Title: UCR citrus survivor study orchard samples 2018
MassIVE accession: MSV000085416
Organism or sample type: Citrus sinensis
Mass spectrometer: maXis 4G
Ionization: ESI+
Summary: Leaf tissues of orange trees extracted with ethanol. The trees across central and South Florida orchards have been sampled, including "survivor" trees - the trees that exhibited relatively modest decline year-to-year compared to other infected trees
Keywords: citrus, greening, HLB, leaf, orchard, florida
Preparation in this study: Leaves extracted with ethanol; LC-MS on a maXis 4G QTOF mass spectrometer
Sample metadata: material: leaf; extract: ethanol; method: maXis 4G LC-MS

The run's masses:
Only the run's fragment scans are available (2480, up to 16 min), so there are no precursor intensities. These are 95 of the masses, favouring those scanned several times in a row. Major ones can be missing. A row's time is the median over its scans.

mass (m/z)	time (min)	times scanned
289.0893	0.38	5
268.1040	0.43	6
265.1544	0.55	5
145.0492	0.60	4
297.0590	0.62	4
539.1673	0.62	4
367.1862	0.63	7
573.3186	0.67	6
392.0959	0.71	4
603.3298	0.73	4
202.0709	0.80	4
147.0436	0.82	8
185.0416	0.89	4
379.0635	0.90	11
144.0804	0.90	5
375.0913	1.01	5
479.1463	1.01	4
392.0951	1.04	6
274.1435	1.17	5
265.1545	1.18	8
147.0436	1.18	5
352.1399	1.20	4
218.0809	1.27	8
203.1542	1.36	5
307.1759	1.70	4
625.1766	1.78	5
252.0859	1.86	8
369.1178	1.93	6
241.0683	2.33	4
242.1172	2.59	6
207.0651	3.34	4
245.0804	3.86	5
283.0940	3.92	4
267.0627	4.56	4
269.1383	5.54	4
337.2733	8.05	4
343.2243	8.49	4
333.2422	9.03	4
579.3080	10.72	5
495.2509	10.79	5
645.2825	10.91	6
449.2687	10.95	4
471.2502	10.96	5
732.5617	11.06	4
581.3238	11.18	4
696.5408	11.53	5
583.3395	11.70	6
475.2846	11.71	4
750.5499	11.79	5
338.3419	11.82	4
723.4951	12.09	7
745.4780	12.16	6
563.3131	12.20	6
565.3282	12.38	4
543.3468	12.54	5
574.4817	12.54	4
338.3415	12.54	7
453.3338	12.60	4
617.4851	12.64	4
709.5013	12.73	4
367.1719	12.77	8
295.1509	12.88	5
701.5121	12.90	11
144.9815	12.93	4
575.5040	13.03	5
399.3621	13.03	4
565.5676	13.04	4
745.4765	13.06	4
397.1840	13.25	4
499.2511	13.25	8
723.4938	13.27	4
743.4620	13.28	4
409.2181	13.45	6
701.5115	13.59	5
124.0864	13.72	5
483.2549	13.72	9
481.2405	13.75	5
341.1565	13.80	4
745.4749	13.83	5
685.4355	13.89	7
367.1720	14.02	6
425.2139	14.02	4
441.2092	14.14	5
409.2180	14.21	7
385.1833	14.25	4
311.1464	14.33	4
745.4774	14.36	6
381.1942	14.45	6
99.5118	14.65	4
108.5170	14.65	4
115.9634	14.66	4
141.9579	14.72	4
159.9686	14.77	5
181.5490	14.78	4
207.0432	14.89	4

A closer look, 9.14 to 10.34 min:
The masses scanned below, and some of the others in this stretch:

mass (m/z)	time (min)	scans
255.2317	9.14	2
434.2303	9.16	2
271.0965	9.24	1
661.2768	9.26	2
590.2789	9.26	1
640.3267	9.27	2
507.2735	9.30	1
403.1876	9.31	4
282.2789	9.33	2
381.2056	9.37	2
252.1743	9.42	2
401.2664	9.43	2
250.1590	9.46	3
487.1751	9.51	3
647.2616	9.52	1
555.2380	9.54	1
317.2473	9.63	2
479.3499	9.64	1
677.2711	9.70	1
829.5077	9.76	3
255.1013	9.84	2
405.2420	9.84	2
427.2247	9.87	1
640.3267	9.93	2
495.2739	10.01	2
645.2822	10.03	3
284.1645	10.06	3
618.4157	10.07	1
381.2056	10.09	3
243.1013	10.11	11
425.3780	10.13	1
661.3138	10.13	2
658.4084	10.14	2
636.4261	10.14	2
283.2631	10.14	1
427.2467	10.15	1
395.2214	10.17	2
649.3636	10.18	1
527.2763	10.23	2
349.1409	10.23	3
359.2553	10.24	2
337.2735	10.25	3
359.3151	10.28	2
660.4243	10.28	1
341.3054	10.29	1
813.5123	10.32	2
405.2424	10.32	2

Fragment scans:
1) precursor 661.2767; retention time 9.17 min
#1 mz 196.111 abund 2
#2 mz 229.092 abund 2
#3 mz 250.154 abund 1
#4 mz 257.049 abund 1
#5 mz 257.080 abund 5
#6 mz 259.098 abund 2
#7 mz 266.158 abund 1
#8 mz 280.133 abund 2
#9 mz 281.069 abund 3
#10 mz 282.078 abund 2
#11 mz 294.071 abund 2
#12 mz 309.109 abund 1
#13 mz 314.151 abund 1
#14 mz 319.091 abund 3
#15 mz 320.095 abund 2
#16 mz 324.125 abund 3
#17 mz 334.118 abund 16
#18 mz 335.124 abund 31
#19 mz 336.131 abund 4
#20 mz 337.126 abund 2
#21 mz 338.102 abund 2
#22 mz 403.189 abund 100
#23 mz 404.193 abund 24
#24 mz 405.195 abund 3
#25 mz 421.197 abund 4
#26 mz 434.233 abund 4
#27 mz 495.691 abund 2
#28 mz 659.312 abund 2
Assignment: Likely formula C39H42O8 ([M+Na]+, ion C39H42NaO8+).
Peaks: m/z 257.080 C15H13O4+ | m/z 335.124 C19H20NaO4+ | m/z 403.189 C26H27O4+

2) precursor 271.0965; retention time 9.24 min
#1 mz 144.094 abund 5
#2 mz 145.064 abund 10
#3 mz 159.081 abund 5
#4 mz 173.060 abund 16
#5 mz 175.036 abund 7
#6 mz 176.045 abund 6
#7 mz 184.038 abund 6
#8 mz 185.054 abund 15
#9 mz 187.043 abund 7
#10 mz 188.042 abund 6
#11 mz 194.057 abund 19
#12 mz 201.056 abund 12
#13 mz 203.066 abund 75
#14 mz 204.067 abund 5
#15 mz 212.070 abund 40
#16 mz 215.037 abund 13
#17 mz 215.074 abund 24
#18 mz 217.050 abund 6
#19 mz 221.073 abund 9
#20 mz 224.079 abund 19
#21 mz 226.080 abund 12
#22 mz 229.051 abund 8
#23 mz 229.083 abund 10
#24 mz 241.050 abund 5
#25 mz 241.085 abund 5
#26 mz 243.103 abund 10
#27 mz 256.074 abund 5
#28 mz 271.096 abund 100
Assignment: Ion formula probably C16H15O4+. Some main peaks are unassigned, so the spectrum may be mixed.

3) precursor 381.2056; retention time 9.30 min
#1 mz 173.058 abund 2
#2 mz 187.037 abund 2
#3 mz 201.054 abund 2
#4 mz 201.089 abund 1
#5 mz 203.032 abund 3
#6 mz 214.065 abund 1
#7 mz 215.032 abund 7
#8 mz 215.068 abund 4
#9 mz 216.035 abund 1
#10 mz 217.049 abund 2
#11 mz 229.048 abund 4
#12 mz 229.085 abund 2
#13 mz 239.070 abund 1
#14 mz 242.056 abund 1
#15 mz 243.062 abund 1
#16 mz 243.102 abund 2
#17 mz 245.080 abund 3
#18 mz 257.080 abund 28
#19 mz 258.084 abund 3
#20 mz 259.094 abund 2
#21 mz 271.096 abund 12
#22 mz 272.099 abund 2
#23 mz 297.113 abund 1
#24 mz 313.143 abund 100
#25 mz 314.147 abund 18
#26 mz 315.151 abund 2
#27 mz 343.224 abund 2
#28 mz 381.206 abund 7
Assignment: Likely formula C24H28O4 ([M+H]+, ion C24H29O4+).
Ranked candidates for C24H28O4 [M+H]+: Ponfolin, C=CC(C)(C)Oc1c2c(c(C(C)(C)C=C)c3oc(=O)ccc13)OC(C)(C)C=C2, p=0.48 | Clausarin, C=CC(C)(C)c1cc2c(O)c3c(c(C(C)(C)C=C)c2oc1=O)OC(C)(C)C=C3, p=0.06 | none of these, p=0.46
Peaks: m/z 215.032 C12H7O4+ | m/z 257.080 C15H13O4+ | m/z 271.096 C16H15O4+ | m/z 313.143 C19H21O4+ | m/z 381.206 C24H29O4+ (precursor)

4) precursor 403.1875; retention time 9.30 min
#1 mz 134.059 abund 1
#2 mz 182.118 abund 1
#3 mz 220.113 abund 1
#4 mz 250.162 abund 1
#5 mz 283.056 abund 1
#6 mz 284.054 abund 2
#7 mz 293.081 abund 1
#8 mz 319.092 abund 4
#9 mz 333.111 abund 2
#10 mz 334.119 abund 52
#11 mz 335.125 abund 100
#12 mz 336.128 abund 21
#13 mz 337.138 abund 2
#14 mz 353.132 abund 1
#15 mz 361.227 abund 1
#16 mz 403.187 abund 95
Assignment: Likely formula C24H28O4 ([M+Na]+, ion C24H28NaO4+). A better scan would help confirm this.
Peaks: m/z 319.092 C18H16NaO4+ | m/z 335.125 C19H20NaO4+ | m/z 403.187 C24H28NaO4+ (precursor)

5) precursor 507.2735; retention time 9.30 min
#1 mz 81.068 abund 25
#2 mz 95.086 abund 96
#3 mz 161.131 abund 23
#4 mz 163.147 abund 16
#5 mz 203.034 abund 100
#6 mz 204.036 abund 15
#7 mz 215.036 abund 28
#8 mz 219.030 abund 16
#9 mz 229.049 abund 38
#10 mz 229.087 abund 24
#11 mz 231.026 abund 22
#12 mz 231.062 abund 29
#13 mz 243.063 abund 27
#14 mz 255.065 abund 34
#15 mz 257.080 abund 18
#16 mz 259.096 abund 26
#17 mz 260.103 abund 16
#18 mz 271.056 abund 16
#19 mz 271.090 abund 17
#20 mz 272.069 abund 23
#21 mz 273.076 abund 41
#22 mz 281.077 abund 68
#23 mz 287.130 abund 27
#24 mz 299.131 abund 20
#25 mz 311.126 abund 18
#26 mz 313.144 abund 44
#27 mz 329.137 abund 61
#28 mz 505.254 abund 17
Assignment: Small ions: 163.147 C12H19+, 161.131 C12H17+, 95.086 C7H11+.

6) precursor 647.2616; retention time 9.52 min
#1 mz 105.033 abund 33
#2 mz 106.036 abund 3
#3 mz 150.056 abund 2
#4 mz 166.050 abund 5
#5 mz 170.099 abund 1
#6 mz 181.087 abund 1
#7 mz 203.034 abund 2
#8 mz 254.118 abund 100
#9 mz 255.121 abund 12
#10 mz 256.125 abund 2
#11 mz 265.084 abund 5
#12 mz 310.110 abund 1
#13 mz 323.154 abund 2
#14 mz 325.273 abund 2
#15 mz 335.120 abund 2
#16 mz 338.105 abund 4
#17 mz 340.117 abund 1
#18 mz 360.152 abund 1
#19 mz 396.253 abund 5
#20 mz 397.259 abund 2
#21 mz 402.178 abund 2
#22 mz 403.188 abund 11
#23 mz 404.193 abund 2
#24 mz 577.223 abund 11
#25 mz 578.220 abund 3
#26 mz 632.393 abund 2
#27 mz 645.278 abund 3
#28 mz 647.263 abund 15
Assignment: Ion formula C38H40NaO8+; adduct and structure open. A better scan would help confirm this. Some main peaks are unassigned, so the spectrum may be mixed.

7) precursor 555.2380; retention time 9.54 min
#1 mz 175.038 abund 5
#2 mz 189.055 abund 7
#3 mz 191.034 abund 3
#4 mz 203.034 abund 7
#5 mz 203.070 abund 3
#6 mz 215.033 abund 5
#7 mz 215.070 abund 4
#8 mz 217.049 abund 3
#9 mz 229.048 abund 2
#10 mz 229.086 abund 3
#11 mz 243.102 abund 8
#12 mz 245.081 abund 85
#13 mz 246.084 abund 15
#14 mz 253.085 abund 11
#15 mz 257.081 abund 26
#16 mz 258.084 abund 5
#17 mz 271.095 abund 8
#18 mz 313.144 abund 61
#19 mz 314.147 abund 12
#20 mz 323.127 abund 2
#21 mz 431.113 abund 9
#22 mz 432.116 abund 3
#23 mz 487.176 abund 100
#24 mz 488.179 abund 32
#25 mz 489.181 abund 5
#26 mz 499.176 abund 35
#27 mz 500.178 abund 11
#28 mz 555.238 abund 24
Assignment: Likely formula C34H34O7 ([M+H]+, ion C34H35O7+).
Peaks: m/z 175.038 C10H7O3+ | m/z 203.034 C11H7O4+ | m/z 215.033 C12H7O4+ | m/z 245.081 C14H13O4+ | m/z 253.085 C16H13O3+ | m/z 257.081 C15H13O4+ | m/z 271.095 C16H15O4+ | m/z 313.144 C19H21O4+ | m/z 431.113 C25H19O7+ | m/z 487.176 C29H27O7+ | m/z 499.176 C30H27O7+ | m/z 555.238 C34H35O7+ (precursor)

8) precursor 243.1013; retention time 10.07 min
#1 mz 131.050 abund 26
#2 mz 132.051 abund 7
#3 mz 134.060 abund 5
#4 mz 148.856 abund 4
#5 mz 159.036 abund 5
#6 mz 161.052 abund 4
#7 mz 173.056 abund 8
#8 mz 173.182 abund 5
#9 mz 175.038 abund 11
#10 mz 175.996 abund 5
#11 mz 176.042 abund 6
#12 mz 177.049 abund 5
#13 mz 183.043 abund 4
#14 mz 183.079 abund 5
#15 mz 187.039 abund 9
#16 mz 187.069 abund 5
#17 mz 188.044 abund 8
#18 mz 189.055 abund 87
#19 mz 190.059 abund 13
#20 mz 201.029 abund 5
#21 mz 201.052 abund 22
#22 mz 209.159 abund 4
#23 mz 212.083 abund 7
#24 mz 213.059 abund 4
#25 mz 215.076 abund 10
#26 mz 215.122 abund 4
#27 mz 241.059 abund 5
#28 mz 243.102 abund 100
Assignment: Ion formula C15H15O3+; adduct and structure open.
Ranked candidates for C15H16O4 [M+H-H2O]+: Auraptenol, C=C(C)C(O)Cc1c(OC)ccc2ccc(=O)oc12, p=0.22 | none of these, p=0.78
Peaks: m/z 175.038 C10H7O3+ | m/z 183.043 C12H7O2+ | m/z 187.039 C11H7O3+ | m/z 189.055 C11H9O3+ | m/z 243.102 C15H15O3+ (precursor)

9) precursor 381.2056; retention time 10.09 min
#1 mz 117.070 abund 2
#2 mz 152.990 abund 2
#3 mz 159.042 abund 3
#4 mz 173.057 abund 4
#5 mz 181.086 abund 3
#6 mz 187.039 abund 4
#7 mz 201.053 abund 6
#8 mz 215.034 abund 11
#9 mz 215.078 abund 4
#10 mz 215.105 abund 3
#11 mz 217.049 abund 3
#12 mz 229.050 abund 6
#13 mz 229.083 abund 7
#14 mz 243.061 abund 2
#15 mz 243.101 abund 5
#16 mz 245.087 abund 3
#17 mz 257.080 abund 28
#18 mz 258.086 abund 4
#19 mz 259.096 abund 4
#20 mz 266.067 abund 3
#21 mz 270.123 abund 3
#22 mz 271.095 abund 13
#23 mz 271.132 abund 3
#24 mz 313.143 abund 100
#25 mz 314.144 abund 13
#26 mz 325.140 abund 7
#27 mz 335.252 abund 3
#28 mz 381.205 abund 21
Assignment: Likely formula C24H28O4 ([M+H]+, ion C24H29O4+).
Ranked candidates for C24H28O4 [M+H]+: Ponfolin, C=CC(C)(C)Oc1c2c(c(C(C)(C)C=C)c3oc(=O)ccc13)OC(C)(C)C=C2, p=0.48 | Clausarin, C=CC(C)(C)c1cc2c(O)c3c(c(C(C)(C)C=C)c2oc1=O)OC(C)(C)C=C3, p=0.06 | none of these, p=0.46
Peaks: m/z 215.034 C12H7O4+ | m/z 229.050 C13H9O4+ | m/z 243.101 C15H15O3+ | m/z 257.080 C15H13O4+ | m/z 259.096 C15H15O4+ | m/z 271.095 C16H15O4+ | m/z 313.143 C19H21O4+ | m/z 381.205 C24H29O4+ (precursor)

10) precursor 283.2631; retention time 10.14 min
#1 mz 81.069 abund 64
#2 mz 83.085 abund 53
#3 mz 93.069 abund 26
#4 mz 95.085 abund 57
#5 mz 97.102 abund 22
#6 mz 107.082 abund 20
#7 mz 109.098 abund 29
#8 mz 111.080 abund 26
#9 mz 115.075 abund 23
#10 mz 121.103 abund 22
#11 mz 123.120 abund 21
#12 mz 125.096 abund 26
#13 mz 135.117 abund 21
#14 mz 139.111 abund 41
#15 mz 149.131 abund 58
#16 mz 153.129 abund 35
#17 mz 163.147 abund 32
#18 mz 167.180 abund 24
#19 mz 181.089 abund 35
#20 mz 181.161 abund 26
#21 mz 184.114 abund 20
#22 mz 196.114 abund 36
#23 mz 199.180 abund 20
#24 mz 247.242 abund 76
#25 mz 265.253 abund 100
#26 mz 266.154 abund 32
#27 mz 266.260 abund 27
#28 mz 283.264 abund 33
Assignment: Ion formula C18H35O2+; adduct and structure open.
Peaks: m/z 81.069 C6H9+ | m/z 83.085 C6H11+ | m/z 93.069 C7H9+ | m/z 95.085 C7H11+ | m/z 111.080 C7H11O+ | m/z 115.075 C6H11O2+ | m/z 125.096 C8H13O+ | m/z 135.117 C10H15+ | m/z 139.111 C9H15O+ | m/z 167.180 C12H23+ | m/z 247.242 C18H31+ | m/z 265.253 C18H33O+ | m/z 283.264 C18H35O2+ (precursor)

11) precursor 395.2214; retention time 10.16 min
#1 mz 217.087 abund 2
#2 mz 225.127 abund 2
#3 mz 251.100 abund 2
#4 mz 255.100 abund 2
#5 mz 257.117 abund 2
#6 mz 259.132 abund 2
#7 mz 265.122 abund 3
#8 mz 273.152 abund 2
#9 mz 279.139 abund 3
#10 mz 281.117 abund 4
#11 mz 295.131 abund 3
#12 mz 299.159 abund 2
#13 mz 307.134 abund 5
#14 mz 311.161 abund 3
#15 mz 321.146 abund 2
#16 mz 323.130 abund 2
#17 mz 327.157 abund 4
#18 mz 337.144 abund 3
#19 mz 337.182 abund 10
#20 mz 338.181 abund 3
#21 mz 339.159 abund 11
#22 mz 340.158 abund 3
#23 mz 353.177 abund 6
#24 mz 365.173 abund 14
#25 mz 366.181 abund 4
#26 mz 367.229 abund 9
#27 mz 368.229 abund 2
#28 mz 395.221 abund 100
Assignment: Likely formula C25H30O4 ([M+H]+, ion C25H31O4+).

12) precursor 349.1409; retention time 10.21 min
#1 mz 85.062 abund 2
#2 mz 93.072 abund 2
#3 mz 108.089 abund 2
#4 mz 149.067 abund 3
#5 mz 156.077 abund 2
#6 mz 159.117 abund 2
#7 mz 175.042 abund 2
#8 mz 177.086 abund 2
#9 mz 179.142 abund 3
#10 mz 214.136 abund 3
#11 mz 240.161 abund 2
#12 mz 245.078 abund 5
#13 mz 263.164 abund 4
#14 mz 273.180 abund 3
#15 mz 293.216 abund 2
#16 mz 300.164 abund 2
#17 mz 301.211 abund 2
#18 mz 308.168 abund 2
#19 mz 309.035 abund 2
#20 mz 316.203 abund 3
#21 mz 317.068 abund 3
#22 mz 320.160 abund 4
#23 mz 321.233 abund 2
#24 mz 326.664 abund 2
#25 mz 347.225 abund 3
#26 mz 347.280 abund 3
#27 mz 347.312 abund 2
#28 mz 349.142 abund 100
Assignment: Ion formula probably C20H22NaO4+. A better scan would help confirm this.

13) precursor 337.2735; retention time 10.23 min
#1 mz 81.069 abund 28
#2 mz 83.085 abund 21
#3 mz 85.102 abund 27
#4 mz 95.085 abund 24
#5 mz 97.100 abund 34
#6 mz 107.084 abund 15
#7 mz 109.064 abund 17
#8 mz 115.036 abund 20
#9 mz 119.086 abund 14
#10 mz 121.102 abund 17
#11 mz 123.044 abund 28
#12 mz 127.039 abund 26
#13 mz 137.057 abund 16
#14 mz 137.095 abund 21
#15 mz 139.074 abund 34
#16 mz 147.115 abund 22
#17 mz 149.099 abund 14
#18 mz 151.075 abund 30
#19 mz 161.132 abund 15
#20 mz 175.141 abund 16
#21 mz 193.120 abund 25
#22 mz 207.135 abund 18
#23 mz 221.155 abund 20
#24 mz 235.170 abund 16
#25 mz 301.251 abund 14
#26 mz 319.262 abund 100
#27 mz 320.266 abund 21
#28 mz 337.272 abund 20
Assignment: Likely formula C21H36O3 ([M+H]+, ion C21H37O3+).
Peaks: m/z 81.069 C6H9+ | m/z 83.085 C6H11+ | m/z 95.085 C7H11+ | m/z 97.100 C7H13+ | m/z 109.064 C7H9O+ | m/z 123.044 C7H7O2+ | m/z 127.039 C6H7O3+ | m/z 137.095 C9H13O+ | m/z 139.074 C8H11O2+ | m/z 151.075 C9H11O2+ | m/z 161.132 C12H17+ | m/z 235.170 C15H23O2+ | m/z 301.251 C21H33O+ | m/z 319.262 C21H35O2+ | m/z 337.272 C21H37O3+ (precursor)

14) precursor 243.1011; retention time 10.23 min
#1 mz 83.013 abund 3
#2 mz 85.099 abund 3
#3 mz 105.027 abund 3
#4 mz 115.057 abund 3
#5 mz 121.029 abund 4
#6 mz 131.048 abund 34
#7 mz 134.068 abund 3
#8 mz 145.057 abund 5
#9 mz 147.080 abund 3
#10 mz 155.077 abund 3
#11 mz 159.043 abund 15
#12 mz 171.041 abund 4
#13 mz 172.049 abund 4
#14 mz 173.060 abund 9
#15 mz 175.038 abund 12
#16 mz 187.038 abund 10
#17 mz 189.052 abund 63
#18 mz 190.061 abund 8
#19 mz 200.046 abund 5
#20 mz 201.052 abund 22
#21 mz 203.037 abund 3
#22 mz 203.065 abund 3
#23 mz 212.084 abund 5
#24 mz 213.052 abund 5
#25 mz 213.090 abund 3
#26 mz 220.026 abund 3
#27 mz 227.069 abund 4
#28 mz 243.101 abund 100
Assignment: Ion formula C15H15O3+; adduct and structure open. A better scan would help confirm this.

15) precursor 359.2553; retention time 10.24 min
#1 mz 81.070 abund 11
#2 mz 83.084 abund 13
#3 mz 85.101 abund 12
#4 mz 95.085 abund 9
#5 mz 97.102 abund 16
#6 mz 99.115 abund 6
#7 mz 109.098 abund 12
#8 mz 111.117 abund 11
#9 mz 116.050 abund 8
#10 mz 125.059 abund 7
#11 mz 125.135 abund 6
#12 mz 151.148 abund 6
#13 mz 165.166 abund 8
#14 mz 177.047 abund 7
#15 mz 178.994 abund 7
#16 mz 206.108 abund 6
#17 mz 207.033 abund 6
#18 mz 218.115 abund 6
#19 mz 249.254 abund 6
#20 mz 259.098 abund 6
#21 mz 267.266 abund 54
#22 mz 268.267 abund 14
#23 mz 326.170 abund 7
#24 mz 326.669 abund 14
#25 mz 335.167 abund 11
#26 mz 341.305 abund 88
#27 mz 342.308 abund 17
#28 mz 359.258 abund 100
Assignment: Comes out with scan 13, and the two masses fit one molecule, C21H36O3, as [M+H]+ there and [M+Na]+ here. Without that clue: Small ions: 151.148 C11H19+, 111.117 C8H15+, 95.085 C7H11+, 85.101 C6H13+, 81.070 C6H9+.

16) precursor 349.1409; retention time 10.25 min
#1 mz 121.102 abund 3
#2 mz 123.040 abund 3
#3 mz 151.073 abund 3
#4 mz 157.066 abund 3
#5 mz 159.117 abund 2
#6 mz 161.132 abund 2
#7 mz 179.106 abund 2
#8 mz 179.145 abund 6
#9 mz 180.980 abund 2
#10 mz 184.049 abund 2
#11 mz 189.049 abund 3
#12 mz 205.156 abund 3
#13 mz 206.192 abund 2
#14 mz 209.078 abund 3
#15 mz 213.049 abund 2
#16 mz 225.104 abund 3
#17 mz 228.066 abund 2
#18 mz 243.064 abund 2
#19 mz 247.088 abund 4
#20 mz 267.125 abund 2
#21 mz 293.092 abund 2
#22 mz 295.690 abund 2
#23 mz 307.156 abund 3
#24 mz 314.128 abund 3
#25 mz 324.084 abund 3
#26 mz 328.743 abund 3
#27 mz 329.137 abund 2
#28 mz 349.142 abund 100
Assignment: Ion formula probably C20H22NaO4+. A better scan would help confirm this.

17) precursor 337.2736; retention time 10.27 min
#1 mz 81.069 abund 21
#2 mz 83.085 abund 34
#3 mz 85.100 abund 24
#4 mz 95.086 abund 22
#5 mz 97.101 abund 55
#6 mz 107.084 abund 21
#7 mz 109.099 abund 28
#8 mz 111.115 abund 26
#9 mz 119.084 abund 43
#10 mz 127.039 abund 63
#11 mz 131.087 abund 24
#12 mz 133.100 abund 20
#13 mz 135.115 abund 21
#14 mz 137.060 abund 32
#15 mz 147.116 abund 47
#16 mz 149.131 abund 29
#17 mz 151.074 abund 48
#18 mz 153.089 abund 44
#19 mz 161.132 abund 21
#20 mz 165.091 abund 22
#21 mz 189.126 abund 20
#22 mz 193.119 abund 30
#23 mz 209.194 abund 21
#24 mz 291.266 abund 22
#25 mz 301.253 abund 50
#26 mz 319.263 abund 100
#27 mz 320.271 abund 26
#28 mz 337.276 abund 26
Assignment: [M+H]+ of C21H36O3; best candidate, uncertain: Pregnanetriol, CC(O)C1(O)CCC2C3CCC4CC(O)CCC4(C)C3CCC21C.
Ranked candidates for C21H36O3 [M+H]+: Pregnanetriol, CC(O)C1(O)CCC2C3CCC4CC(O)CCC4(C)C3CCC21C, p=0.58 | CC12CC(CO)C(O)CC1CCC1C2CCC2(C)C1CCC2(C)O, p=0.10 | COC1CC2C3CC(OC)C4CC(O)CCC4(C)C3CCC2(C)C1, p=0.06 | none of these, p=0.26
Peaks: m/z 81.069 C6H9+ | m/z 83.085 C6H11+ | m/z 85.100 C6H13+ | m/z 95.086 C7H11+ | m/z 97.101 C7H13+ | m/z 127.039 C6H7O3+ | m/z 137.060 C8H9O2+ | m/z 147.116 C11H15+ | m/z 151.074 C9H11O2+ | m/z 161.132 C12H17+ | m/z 165.091 C10H13O2+ | m/z 291.266 C20H35O+ | m/z 301.253 C21H33O+ | m/z 319.263 C21H35O2+ | m/z 320.271 C21H36O2+• | m/z 337.276 C21H37O3+ (precursor)

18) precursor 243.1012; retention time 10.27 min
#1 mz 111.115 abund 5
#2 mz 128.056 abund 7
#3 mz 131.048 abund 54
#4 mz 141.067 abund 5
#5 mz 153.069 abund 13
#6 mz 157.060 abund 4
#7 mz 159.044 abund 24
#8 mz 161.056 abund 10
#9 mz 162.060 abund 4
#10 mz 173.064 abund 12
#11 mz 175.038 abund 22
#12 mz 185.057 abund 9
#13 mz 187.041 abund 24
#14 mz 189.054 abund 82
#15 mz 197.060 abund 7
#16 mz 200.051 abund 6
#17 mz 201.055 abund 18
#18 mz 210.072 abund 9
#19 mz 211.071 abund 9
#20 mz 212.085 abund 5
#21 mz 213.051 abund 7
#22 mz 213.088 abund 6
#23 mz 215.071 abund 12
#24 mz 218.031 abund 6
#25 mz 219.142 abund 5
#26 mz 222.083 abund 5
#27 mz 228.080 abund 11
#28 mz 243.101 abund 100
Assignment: Ion formula C15H15O3+; adduct and structure open. A better scan would help confirm this.
Ranked candidates: Auraptenol, C=C(C)C(O)Cc1c(OC)ccc2ccc(=O)oc12 as [M+H-H2O]+, p=0.13 | Micromarin F, COc1ccc2ccc(=O)oc2c1CC=C(C)CO as [M+H-H2O]+, p=0.07 | Meranzin, COc1ccc2ccc(=O)oc2c1CC(O)C(C)(C)O as [M+H-2H2O]+, p=0.03 | Isomeranzin, COc1ccc2ccc(=O)oc2c1CC(=O)C(C)C as [M+H-H2O]+, p=0.03 | none of these, p=0.74
Peaks: m/z 131.048 C9H7O+ | m/z 153.069 C12H9+ | m/z 159.044 C10H7O2+ | m/z 175.038 C10H7O3+ | m/z 189.054 C11H9O3+ | m/z 201.055 C12H9O3+ | m/z 243.101 C15H15O3+ (precursor)

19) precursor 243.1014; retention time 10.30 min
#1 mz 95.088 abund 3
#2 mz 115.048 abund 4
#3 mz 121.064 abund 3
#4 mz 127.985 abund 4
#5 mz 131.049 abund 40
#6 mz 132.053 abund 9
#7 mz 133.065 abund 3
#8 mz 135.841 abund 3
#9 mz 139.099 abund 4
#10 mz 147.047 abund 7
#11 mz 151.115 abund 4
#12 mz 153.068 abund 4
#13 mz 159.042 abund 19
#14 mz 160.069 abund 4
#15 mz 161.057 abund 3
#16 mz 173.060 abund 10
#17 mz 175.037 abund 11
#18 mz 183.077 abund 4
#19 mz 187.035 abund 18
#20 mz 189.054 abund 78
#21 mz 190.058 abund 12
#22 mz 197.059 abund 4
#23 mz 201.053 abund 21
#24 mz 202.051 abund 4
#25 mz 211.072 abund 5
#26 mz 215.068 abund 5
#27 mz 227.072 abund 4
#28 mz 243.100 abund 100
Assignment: Ion formula C15H15O3+; adduct and structure open. A better scan would help confirm this.
Peaks: m/z 121.064 C8H9O+ | m/z 131.049 C9H7O+ | m/z 133.065 C9H9O+ | m/z 173.060 C11H9O2+ | m/z 189.054 C11H9O3+ | m/z 197.059 C13H9O2+ | m/z 201.053 C12H9O3+ | m/z 243.100 C15H15O3+ (precursor)

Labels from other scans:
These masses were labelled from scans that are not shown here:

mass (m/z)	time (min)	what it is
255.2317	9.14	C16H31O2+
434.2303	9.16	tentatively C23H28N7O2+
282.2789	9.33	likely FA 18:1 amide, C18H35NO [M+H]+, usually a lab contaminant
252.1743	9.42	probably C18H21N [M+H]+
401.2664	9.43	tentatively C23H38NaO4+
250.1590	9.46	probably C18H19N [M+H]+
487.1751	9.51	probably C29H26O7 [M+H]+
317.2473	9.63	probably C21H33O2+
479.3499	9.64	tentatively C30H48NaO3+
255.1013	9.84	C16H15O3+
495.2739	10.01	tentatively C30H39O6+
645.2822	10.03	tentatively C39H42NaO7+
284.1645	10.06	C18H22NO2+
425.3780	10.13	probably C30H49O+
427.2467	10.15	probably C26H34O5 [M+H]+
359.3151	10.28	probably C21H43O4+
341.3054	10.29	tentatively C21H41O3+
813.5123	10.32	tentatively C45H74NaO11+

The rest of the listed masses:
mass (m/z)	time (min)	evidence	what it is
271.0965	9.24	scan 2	tentatively C16H15O4+ (the spectrum may be mixed)
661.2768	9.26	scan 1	probably C39H42O8 [M+Na]+
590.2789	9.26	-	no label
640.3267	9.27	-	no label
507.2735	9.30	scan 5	no label
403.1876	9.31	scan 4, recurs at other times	probably C24H28O4 [M+Na]+ (perhaps background, or a peak's tail)
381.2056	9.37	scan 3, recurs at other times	probably C24H28O4 [M+H]+ (perhaps background, or a peak's tail)
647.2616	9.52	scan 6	probably C38H40NaO8+ (the spectrum may be mixed)
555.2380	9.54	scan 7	probably C34H34O7 [M+H]+
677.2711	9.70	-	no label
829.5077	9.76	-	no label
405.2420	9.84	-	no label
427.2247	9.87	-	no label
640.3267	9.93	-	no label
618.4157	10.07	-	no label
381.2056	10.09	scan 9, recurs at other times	probably C24H28O4 [M+H]+ (perhaps background, or a peak's tail)
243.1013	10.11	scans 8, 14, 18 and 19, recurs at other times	C15H15O3+ (perhaps background, or a peak's tail)
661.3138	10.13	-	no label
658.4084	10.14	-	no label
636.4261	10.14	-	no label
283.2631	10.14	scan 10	C18H35O2+
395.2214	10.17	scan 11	probably C25H30O4 [M+H]+
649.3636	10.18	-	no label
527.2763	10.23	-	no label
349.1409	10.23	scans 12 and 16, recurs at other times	tentatively C20H22NaO4+ (perhaps background, or a peak's tail)
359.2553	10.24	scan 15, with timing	probably [M+Na]+ of the molecule that gives 337.2735 (tentatively Pregnanetriol)
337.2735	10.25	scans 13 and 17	tentatively Pregnanetriol, C21H36O3 [M+H]+
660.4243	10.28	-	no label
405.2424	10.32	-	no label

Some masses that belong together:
- At 10.25 min, 2 masses probably come from one molecule, tentatively Pregnanetriol (C21H36O3): 337.2735 [M+H]+ and 359.2553 [M+Na]+.